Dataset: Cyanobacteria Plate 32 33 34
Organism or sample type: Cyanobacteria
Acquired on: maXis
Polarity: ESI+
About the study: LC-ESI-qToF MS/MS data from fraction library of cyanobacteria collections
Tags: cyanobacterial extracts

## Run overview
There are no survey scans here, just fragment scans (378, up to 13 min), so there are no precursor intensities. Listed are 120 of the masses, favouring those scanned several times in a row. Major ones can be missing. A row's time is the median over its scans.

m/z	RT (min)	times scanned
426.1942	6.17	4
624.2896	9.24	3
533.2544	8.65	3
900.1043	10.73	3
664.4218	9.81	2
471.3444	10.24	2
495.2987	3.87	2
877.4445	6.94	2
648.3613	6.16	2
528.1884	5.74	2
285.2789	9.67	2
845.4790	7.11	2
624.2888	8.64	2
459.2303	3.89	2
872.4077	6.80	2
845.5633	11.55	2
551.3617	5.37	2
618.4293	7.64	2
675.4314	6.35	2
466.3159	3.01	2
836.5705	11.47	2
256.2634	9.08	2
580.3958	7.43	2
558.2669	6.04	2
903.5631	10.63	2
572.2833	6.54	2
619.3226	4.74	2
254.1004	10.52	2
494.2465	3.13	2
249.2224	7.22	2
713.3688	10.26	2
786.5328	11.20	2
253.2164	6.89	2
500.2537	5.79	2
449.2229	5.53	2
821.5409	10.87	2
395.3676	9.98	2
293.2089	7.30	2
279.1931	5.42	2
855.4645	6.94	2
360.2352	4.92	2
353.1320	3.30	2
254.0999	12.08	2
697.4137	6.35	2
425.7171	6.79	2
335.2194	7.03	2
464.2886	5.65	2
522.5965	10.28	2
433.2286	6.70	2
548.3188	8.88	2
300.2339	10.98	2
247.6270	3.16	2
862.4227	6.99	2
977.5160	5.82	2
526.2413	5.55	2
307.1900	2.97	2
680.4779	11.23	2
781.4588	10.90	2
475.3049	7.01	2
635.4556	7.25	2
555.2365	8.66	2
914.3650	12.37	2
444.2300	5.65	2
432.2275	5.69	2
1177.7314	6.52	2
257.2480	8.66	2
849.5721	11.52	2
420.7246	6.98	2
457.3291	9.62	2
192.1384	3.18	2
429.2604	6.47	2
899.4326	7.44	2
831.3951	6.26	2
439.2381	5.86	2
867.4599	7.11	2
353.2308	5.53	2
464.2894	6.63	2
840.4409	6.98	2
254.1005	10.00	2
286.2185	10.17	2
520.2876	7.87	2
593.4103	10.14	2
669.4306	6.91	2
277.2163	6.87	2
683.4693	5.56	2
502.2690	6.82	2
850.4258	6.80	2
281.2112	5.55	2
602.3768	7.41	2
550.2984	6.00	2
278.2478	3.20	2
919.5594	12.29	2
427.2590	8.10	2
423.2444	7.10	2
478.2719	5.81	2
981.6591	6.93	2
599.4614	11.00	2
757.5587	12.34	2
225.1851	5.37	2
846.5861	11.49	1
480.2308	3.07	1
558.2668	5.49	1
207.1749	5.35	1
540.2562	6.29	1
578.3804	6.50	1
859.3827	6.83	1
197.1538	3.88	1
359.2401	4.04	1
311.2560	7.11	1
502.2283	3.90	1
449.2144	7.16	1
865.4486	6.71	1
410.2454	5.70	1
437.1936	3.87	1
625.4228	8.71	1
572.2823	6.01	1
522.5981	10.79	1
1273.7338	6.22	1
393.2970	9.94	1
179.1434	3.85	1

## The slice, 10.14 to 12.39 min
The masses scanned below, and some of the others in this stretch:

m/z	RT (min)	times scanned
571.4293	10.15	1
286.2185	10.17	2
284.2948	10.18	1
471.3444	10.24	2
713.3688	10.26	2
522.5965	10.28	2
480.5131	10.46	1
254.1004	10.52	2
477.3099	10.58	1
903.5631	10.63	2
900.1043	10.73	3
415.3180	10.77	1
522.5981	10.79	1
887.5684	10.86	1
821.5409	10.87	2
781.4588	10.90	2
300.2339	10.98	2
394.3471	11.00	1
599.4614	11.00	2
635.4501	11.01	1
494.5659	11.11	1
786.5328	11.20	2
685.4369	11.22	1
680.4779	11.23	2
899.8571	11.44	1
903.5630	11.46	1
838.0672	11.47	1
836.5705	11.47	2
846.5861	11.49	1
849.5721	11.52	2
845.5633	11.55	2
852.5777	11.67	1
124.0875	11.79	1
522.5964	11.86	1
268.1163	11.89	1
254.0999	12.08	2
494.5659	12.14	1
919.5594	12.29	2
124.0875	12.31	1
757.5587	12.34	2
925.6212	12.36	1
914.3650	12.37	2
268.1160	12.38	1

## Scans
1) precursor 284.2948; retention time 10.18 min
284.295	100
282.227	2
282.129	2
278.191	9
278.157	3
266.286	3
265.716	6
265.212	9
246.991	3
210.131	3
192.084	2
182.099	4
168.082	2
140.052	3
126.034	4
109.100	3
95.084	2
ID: C18H38NO+; most likely C18H37NO as [M+H]+. No structure assigned.

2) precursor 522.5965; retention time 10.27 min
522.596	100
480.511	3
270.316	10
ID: Ion formula C36H76N+; adduct and structure open. A better scan would help confirm this.
Peak assignments: 270.316 C18H40N+; 522.596 precursor

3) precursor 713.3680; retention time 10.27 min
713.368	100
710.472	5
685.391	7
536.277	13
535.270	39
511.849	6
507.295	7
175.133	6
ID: Formula candidates: C43H53O9+, score 0.10. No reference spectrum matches.

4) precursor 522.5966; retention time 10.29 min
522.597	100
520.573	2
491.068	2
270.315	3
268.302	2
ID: Ion formula C36H76N+; adduct and structure open.

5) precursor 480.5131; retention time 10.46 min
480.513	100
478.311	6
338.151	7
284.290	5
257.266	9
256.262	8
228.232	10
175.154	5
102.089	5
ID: C32H66NO+; most likely C32H65NO as [M+H]+. No structure assigned.

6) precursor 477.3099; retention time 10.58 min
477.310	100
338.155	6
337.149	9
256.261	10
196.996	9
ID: Ion formula C26H47NaO4P+; adduct and structure open. A better scan would help confirm this.

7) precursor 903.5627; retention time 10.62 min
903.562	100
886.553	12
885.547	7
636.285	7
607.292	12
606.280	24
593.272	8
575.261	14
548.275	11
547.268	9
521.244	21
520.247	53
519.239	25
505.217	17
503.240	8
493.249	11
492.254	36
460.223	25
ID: C55H75N4O7+; most likely C55H74N4O7 as [M+H]+. No structure assigned. A better scan would help confirm this.
Peak assignments: 460.223 C27H30N3O4+; 492.254 C33H34NO3+; 503.240 C31H35O6+; 505.217 C28H31N3O6+•; 521.244 C33H33N2O4+; 548.275 C31H38N3O6+; 575.261 C32H37N3O7+•; 593.272 C35H37N4O5+; 606.280 C36H38N4O5+•; 607.292 C36H39N4O5+; 636.285 C38H40N2O7+•; 885.547 C55H73N4O6+; 903.562 precursor

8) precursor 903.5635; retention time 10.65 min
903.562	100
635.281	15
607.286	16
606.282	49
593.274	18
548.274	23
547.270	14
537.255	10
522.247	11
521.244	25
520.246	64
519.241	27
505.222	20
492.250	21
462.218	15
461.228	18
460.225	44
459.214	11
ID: C55H75N4O7+; most likely C55H74N4O7 as [M+H]+. No structure assigned. A better scan would help confirm this.
Peak assignments: 462.218 C30H28N3O2+; 521.244 C33H33N2O4+; 548.274 C31H38N3O6+; 593.274 C35H37N4O5+; 606.282 C38H40NO6+; 903.562 precursor

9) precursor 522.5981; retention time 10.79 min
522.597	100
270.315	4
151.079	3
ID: Ion formula C36H76N+; adduct and structure open. A better scan would help confirm this.
Peak assignments: 270.315 C18H40N+; 522.597 precursor

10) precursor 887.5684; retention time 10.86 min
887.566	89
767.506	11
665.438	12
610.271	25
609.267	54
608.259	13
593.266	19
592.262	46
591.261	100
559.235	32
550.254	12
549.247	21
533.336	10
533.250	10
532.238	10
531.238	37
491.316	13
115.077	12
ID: Best ion formula, uncertain: C55H75N4O6+. Class: Tetrapyrroles and derivatives. A better scan would help confirm this.
Peak assignments: 531.238 C33H31N4O3+; 533.250 C30H35N3O6+•; 549.247 C33H33N4O4+; 550.254 C33H34N4O4+•; 559.235 C34H31N4O4+; 591.261 C35H35N4O5+; 608.259 C35H36N4O6+•; 609.267 C35H37N4O6+; 887.566 precursor
Chance of each structure for C55H74N4O6 [M+H]+: 0.17 Bacteriochlorophyll B, CC=C1c2cc3[nH]c4c(c3C)C(=O)C(C(=O)OC)c4c3nc(cc4[nH]c(cc(n2)C1C)c(C(C)=O)c4C)C(C)C3CCC(=O)OCC=C(C)CCCC(C)CCCC(C)CCCC(C)C; 0.03 C=Cc1c2[nH]c(c1C)C=C1NC(=C3c4[nH]c(c(C)c4C(=O)C3C(=O)OC)C=c3[nH]c(c(C=O)c3CC)=C2)C(CCC(=O)OCC=C(C)CCCC(C)CCCC(C)CCCC(C)C)C1C; 0.80 something else

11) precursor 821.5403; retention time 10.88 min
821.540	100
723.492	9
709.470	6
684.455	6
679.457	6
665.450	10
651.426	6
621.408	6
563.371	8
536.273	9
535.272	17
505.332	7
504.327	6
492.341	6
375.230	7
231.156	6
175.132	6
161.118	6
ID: Small ions: 161.118 C8H17O3+. Formula: undetermined. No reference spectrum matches.

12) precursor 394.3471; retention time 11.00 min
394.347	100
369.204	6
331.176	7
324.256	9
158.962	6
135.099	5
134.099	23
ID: Best ion formula, uncertain: C28H44N+.

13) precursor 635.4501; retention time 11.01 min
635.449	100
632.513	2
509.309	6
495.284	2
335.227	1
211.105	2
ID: Ion formula C35H64NaO8+; adduct and structure open. A better scan would help confirm this.

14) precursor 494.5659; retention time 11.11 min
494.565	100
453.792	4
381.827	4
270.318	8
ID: Ion formula C34H72N+; adduct and structure open. A better scan would help confirm this.

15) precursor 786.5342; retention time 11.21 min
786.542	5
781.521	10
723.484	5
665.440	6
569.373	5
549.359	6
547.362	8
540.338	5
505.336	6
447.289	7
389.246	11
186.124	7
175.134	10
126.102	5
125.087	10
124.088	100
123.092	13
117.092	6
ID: Small ions: 123.092 C7H11N2+, 117.092 C6H13O2+. Formula: undetermined. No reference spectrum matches.

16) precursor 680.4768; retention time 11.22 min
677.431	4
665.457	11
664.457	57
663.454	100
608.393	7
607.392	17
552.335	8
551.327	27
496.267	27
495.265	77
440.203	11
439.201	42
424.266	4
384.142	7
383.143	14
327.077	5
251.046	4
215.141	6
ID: [M+NH4]+ of C42H63O4P, probably Tris(2,4-di-tert-butylphenyl)phosphate, CC(C)(C)c1ccc(OP(=O)(Oc2ccc(C(C)(C)C)cc2C(C)(C)C)Oc2ccc(C(C)(C)C)cc2C(C)(C)C)c(C(C)(C)C)c1. Class: Organic phosphoric acids and derivatives.
Peak assignments: 251.046 C12H12O4P+; 327.077 C18H16O4P+; 439.201 C26H32O4P+; 495.265 C30H40O4P+; 551.327 C34H48O4P+; 607.392 C38H56O4P+; 663.454 C42H64O4P+; 664.457 C42H65O4P+•
Chance of each structure for C42H63O4P [M+NH4]+: 0.84 Tris(2,4-di-tert-butylphenyl)phosphate, CC(C)(C)c1ccc(OP(=O)(Oc2ccc(C(C)(C)C)cc2C(C)(C)C)Oc2ccc(C(C)(C)C)cc2C(C)(C)C)c(C(C)(C)C)c1; 0.16 something else

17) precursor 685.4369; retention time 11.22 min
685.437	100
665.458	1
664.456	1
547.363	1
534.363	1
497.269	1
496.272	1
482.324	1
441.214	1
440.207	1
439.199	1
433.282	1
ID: Appears at about the same time as scan 16, and the two masses fit one molecule, C42H63O4P, as [M+NH4]+ there and [M+Na]+ here. [M+Na]+ of C42H63O4P, probably Tris(2,4-di-tert-butylphenyl)phosphate, CC(C)(C)c1ccc(OP(=O)(Oc2ccc(C(C)(C)C)cc2C(C)(C)C)Oc2ccc(C(C)(C)C)cc2C(C)(C)C)c(C(C)(C)C)c1. Class: Organic phosphoric acids and derivatives. Another ion of the same compound would help confirm this.
Peak assignments: 433.282 C24H43NaO3P+; 439.199 C24H33NaO4P+; 440.207 C24H34NaO4P+•; 441.214 C24H35NaO4P+; 685.437 precursor

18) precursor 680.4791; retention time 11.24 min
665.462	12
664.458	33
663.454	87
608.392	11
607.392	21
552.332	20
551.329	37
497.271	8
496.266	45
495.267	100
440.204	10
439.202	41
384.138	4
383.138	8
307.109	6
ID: [M+NH4]+ of C42H63O4P, probably Tris(2,4-di-tert-butylphenyl)phosphate, CC(C)(C)c1ccc(OP(=O)(Oc2ccc(C(C)(C)C)cc2C(C)(C)C)Oc2ccc(C(C)(C)C)cc2C(C)(C)C)c(C(C)(C)C)c1. Class: Organic phosphoric acids and derivatives.
Peak assignments: 307.109 C16H20O4P+; 383.138 C22H24O4P+; 439.202 C26H32O4P+; 495.267 C30H40O4P+; 551.329 C34H48O4P+; 607.392 C38H56O4P+; 663.454 C42H64O4P+
Chance of each structure for C42H63O4P [M+NH4]+: 0.85 Tris(2,4-di-tert-butylphenyl)phosphate, CC(C)(C)c1ccc(OP(=O)(Oc2ccc(C(C)(C)C)cc2C(C)(C)C)Oc2ccc(C(C)(C)C)cc2C(C)(C)C)c(C(C)(C)C)c1; 0.15 something else

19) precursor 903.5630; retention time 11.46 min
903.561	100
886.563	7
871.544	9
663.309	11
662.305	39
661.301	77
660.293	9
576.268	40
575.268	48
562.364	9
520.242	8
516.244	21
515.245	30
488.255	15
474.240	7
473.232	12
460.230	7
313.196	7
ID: [M+H]+ of C55H74N4O7; a weak lead is C=Cc1c(C)c2cc3nc(c4c5nc(cc6[nH]c(cc1[nH]2)c(C)c6CC)C(C)=C5C(=O)OC4(O)C(=O)OC)C(CCC(=O)OCC=C(C)CCCC(C)CCCC(C)CCCC(C)C)C3C or something close to it. A better scan would help confirm this.
Peak assignments: 460.230 C25H34NO7+; 516.244 C34H32N2O3+•; 520.242 C29H34N3O6+; 575.268 C35H35N4O4+; 576.268 C32H38N3O7+; 660.293 C41H42NO7+; 661.301 C39H41N4O6+; 903.561 precursor

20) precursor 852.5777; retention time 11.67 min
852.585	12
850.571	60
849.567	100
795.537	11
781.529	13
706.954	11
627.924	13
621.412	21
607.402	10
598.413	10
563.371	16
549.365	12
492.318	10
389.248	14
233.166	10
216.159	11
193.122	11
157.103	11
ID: Best ion formula, uncertain: C45H83NNaO12+. Another ion of the same compound would help confirm this.

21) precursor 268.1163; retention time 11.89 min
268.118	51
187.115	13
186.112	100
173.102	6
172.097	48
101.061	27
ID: Formula candidates: C13H18NO5+, score 0.08. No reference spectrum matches.

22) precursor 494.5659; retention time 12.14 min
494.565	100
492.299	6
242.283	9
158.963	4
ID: Ion formula C34H72N+; adduct and structure open.

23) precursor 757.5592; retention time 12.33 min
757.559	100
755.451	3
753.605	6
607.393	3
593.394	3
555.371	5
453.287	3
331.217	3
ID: Best ion formula, uncertain: C44H78NaO8+. Another ion of the same compound would help confirm this.

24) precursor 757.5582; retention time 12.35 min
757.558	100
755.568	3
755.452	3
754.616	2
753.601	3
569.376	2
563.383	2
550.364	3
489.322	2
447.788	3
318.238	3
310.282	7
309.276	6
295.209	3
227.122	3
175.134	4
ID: Best ion formula, uncertain: C44H78NaO8+. Another ion of the same compound would help confirm this.

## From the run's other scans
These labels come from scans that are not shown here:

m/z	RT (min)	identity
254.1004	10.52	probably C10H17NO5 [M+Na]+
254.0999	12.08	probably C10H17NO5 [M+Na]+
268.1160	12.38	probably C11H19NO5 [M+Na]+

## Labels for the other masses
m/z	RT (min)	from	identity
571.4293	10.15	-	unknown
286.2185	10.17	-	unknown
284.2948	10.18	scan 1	probably C18H37NO [M+H]+
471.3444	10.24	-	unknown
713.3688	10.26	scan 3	unknown
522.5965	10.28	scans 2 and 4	probably C36H76N+
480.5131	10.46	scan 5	probably C32H65NO [M+H]+
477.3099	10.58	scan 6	probably C26H47NaO4P+
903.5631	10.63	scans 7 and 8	probably C55H74N4O7 [M+H]+
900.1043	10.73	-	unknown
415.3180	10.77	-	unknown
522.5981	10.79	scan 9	probably C36H76N+
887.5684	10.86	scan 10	tentatively C55H75N4O6+
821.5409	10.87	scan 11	unknown
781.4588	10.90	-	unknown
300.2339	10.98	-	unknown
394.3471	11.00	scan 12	tentatively C28H44N+
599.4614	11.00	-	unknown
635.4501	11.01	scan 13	probably C35H64NaO8+
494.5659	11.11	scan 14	probably C34H72N+
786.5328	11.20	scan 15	unknown
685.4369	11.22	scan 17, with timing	probably [M+Na]+ of the molecule that gives 680.4779 (likely Tris(2,4-di-tert-butylphenyl)phosphate), usually a lab contaminant
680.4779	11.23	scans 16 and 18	likely Tris(2,4-di-tert-butylphenyl)phosphate, C42H63O4P [M+NH4]+, usually a lab contaminant
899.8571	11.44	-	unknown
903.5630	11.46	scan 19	tentatively C=Cc1c(C)c2cc3nc(c4c5nc(cc6[nH]c(cc1[nH]2)c(C)c6CC)C(C)=C5C(=O)OC4(O)C(=O)OC)C(CCC(=O)OCC=C(C)CCCC(C)CCCC(C)CCCC(C)C)C3C or an isomer, C55H74N4O7 [M+H]+
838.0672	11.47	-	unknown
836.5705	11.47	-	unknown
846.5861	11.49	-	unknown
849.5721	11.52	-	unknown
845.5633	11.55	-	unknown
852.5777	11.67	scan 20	tentatively C45H83NNaO12+
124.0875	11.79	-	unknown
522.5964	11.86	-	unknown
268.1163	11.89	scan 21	unknown
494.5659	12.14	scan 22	probably C34H72N+
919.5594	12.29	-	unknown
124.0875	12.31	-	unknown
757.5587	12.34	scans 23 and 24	tentatively C44H78NaO8+
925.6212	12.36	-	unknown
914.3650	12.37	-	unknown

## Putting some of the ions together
- At 11.23 min, 2 masses probably come from one molecule, likely Tris(2,4-di-tert-butylphenyl)phosphate (C42H63O4P), usually a lab contaminant: 680.4779 [M+NH4]+ and 685.4369 [M+Na]+.